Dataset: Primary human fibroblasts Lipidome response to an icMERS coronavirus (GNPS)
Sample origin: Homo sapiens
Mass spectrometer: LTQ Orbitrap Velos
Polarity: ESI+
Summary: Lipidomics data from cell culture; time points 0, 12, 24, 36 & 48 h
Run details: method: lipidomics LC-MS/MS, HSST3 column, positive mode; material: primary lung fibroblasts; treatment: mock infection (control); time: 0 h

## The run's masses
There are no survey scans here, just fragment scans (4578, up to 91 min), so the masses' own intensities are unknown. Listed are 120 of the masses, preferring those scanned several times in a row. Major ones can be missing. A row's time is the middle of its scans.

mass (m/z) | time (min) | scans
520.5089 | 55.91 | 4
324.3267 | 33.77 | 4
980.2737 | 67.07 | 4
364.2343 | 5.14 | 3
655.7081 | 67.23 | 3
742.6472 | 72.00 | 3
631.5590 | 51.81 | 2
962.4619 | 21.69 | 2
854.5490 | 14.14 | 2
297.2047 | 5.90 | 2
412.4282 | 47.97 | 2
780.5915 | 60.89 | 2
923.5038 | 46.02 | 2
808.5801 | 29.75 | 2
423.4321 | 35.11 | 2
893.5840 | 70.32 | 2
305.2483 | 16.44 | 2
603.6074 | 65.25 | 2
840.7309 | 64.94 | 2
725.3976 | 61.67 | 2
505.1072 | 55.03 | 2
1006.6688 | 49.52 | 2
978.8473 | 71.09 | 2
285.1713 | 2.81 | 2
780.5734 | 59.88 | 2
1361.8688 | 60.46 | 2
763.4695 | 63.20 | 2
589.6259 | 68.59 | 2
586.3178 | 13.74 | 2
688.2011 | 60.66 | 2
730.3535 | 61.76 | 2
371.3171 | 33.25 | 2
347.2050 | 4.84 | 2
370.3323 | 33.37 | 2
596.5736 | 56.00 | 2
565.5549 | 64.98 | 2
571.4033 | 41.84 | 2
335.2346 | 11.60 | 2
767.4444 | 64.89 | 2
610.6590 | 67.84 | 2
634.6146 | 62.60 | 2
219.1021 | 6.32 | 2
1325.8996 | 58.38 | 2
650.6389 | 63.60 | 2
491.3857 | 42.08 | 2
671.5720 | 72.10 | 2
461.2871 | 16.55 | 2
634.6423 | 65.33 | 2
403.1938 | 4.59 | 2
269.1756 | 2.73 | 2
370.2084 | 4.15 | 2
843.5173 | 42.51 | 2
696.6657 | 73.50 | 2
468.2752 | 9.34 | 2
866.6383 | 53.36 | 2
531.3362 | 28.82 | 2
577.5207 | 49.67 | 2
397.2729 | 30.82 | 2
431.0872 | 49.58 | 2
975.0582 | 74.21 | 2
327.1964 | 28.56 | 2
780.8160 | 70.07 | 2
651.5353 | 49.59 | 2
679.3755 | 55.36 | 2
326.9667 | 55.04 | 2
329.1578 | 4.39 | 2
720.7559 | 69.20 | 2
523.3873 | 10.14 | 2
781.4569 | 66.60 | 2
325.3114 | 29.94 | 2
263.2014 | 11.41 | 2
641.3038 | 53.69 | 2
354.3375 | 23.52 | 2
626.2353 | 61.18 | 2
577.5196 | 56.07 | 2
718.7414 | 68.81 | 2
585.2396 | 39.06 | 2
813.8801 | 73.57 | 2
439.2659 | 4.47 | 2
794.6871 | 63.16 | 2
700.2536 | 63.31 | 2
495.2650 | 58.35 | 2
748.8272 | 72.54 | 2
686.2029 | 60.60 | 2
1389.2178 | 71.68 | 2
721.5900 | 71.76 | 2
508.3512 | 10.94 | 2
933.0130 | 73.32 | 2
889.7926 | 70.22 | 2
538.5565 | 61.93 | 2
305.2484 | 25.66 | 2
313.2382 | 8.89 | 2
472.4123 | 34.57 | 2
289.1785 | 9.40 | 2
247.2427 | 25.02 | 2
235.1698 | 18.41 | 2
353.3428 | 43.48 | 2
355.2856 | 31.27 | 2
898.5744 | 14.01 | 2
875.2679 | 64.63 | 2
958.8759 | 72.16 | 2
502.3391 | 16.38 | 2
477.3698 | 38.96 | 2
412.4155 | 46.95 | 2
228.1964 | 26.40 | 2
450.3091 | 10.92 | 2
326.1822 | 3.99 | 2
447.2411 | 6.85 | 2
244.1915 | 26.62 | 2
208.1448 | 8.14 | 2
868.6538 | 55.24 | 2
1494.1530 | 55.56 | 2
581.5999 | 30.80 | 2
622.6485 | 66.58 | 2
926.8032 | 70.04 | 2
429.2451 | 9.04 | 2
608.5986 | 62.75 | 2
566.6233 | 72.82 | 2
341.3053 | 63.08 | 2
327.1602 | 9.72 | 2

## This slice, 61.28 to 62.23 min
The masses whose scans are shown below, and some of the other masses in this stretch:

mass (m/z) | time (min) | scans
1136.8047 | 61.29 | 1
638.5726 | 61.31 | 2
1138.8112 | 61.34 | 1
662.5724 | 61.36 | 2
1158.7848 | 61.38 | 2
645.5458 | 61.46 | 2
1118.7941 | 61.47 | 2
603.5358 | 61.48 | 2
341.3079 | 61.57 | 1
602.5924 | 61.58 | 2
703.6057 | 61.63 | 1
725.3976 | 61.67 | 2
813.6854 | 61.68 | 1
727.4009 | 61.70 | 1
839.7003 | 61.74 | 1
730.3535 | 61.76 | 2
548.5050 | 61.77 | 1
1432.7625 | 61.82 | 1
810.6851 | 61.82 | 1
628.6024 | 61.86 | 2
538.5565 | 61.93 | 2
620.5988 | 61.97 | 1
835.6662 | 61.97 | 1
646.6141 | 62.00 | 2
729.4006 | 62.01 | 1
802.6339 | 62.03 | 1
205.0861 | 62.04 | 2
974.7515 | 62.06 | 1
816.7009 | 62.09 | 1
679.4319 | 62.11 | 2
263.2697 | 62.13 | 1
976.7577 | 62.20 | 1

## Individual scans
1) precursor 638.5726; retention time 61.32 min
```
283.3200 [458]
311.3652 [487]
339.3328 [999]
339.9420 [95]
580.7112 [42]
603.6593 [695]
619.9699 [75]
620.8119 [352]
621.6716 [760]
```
Tentative composition C39H76NO5+. This scan alone may not settle the call. Some main peaks are unassigned, so the spectrum may be mixed.

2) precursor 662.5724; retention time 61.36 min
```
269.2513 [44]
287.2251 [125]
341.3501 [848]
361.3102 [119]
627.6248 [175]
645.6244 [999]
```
Composition C41H76NO5+; not identified further. This scan alone may not settle the call. Some main peaks are unassigned, so the spectrum may be mixed.

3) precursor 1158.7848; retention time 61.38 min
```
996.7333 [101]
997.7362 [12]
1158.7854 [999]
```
Tentatively CCCCCCCCCCCCCC=CC(O)C(COC1OC(CO)C(O)C(OC2OC(CO)C(O)C(O)C2O)C1OC1OC(CO)C(O)C(O)C1O)NC(=O)CCCCCCCCCCCCCCCCCCCCCCC or a related isomer (C60H113NO18, [M+Na]+). (p = 0.52).
Chance of each structure for C60H113NO18 [M+Na]+: CCCCCCCCCCCCCC=CC(O)C(COC1OC(CO)C(O)C(OC2OC(CO)C(O)C(O)C2O)C1OC1OC(CO)C(O)C(O)C1O)NC(=O)CCCCCCCCCCCCCCCCCCCCCCC 28%; CCCCCCCCCCCCCC=CC(O)C(COC1OC(COC2OC(CO)C(OC3OC(CO)C(O)C(O)C3O)C(O)C2O)C(O)C(O)C1O)NC(=O)CCCCCCCCCCCCCCCCCCCCCCC 9%; CCCCCCCCCCCCCC=CC(O)C(COC1OC(CO)C(OC2OC(CO)C(OC3OC(CO)C(O)C(O)C3O)C(O)C2O)C(O)C1O)NC(=O)CCCCCCCCCCCCCCCCCCCCCCC 7%; iGb3Cer d18:1/24:0, CCCCCCCCCCCCCC=CC(O)C(COC1OC(CO)C(OC2OC(CO)C(O)C(OC3OC(CO)C(O)C(O)C3O)C2O)C(O)C1O)NC(=O)CCCCCCCCCCCCCCCCCCCCCCC 5%; other 51%
Peaks: 1158.7854: C60H113NNaO18+ precursor; 996.7333: C54H103NNaO13+

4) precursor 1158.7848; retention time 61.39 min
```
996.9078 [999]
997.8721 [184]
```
Tentative composition C60H113NNaO18+. This scan alone may not settle the call.

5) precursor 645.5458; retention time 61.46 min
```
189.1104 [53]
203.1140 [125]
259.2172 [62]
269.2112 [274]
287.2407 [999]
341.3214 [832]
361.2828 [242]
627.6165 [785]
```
Tentative composition C41H73O5+. This scan alone may not settle the call. Some main peaks are unassigned, so the spectrum may be mixed.

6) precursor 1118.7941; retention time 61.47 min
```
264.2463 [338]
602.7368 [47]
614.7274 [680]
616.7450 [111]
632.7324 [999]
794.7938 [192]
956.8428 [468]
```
Composition C60H112NO17+; not identified further. This scan alone may not settle the call.

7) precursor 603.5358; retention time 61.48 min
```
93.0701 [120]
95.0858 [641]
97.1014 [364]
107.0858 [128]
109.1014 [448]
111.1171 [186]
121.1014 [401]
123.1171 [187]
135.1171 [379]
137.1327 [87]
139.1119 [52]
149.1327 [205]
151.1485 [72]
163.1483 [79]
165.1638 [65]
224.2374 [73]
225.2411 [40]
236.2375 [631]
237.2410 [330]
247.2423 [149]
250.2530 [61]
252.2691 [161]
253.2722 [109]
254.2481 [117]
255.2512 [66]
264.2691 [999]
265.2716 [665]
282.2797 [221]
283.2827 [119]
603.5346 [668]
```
Composition C39H71O4+; not identified further. This scan alone may not settle the call.

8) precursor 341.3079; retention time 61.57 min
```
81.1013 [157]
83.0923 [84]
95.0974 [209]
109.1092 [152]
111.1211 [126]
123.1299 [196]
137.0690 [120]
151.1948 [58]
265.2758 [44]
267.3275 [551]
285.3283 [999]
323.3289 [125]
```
Tentative composition C21H41O3+. This scan alone may not settle the call.

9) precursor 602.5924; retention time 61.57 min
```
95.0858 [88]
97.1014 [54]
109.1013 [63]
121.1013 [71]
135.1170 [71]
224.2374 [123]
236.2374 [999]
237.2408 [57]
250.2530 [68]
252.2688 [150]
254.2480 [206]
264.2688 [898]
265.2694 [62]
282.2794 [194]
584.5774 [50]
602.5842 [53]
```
Likely formula C40H77NO3 ([M+H-H2O]+, ion C40H76NO2+). (p = 0.95). Likely class: Sphingolipids.
Peaks: 602.5842: C40H76NO2+ precursor; 584.5774: C40H74NO+ loss of H2O; 282.2794: C18H36NO+; 264.2688: C18H34N+; 254.2480: C16H32NO+; 252.2688: C17H34N+; 250.2530: C17H32N+; 236.2374: C16H30N+; 224.2374: C15H30N+; 135.1170: C10H15+; 121.1013: C9H13+; 109.1013: C8H13+; 97.1014: C7H13+; 95.0858: C7H11+

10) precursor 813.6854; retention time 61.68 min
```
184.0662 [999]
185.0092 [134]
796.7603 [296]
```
Probably SM 42:2;O2, C47H93N2O6P, as [M+H]+. This scan alone may not settle the call. (p = 0.82)

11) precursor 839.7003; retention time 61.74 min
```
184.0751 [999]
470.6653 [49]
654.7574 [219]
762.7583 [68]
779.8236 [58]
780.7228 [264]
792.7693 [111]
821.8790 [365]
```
sphingomyelin; SM 44:3;O2; C49H95N2O6P; [M+H]+. Sum composition; the individual chains are not resolved.
Peaks: 184.0751: C12H10NO+

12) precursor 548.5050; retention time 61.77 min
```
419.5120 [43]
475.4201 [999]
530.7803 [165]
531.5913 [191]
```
Tentative composition C35H66NO3+. This scan alone may not settle the call. Some main peaks are unassigned, so the spectrum may be mixed.

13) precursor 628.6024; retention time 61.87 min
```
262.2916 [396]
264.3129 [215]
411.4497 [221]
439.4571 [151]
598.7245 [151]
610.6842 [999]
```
Composition C42H78NO2+; not identified further. This scan alone may not settle the call. Some main peaks are unassigned, so the spectrum may be mixed.

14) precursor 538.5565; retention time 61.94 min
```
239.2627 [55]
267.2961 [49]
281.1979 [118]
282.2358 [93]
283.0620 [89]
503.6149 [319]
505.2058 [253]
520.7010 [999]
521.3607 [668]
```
Tentative composition C35H72NO2+. This scan alone may not settle the call. Some main peaks are unassigned, so the spectrum may be mixed.

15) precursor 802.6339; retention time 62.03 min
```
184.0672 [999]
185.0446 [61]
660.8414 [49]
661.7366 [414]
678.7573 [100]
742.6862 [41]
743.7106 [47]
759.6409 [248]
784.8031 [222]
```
Tentative composition C45H89NO8P+. Some main peaks are unassigned, so the spectrum may be mixed.

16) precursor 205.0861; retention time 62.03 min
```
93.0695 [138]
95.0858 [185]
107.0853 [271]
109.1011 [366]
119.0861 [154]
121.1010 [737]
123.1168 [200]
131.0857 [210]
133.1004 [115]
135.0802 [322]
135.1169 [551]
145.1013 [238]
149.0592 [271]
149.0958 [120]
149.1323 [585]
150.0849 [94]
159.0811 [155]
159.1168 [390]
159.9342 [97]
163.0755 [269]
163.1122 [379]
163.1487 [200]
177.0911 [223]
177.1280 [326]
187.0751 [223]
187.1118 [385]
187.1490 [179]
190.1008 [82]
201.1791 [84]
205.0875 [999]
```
Tentative composition C12H13O3+. This spectrum alone may not be enough to confirm it.

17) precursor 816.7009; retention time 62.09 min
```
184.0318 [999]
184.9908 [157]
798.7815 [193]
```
Tentatively the lipid SM 41:2;O2 (C46H91N2O6P, [M+NH4]+). This scan alone may not settle the call. (p = 0.67)

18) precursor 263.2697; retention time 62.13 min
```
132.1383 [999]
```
Tentative composition C14H35N2O2+. (p = 0.74).
Peaks: 132.1383: C7H18NO+

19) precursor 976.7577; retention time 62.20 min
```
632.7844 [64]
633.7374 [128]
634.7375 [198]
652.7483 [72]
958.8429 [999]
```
Tentative composition C54H104NO13+. The selected precursor is its M+2 isotope peak.

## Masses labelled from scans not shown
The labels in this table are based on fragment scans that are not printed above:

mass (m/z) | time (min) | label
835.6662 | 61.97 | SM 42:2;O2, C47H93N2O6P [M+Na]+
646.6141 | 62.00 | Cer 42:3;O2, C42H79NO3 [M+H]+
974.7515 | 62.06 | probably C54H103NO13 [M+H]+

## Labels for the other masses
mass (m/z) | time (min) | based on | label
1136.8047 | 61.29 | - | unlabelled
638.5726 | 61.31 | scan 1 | tentatively C39H76NO5+ (the spectrum may be mixed)
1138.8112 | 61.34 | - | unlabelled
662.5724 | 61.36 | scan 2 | probably C41H76NO5+ (the spectrum may be mixed)
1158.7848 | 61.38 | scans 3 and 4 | tentatively CCCCCCCCCCCCCC=CC(O)C(COC1OC(CO)C(O)C(OC2OC(CO)C(O)C(O)C2O)C1OC1OC(CO)C(O)C(O)C1O)NC(=O)CCCCCCCCCCCCCCCCCCCCCCC or an isomer, C60H113NO18 [M+Na]+
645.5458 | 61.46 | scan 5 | tentatively C41H73O5+ (the spectrum may be mixed)
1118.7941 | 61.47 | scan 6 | probably C60H112NO17+
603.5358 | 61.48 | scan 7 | probably C39H71O4+
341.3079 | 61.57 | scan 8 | tentatively C21H41O3+
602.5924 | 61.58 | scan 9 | probably C40H77NO3 [M+H-H2O]+
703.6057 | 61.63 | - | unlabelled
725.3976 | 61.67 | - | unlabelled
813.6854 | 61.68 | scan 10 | likely SM 42:2;O2, C47H93N2O6P [M+H]+
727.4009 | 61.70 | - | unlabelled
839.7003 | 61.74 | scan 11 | SM 44:3;O2, C49H95N2O6P [M+H]+
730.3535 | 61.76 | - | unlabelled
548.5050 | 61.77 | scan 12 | tentatively C35H66NO3+ (the spectrum may be mixed)
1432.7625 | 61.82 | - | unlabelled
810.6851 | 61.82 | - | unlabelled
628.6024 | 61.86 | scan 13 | probably C42H78NO2+ (the spectrum may be mixed)
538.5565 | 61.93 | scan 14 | tentatively C35H72NO2+ (the spectrum may be mixed)
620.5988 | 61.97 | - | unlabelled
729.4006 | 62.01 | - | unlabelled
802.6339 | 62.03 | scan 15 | tentatively C45H89NO8P+ (the spectrum may be mixed)
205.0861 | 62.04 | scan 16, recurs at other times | tentatively C12H13O3+ (perhaps background, or a peak's tail)
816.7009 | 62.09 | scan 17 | tentatively SM 41:2;O2, C46H91N2O6P [M+NH4]+
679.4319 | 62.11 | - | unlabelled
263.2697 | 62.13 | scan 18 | tentatively C14H35N2O2+
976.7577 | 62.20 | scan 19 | perhaps an isotope peak of C54H104NO13+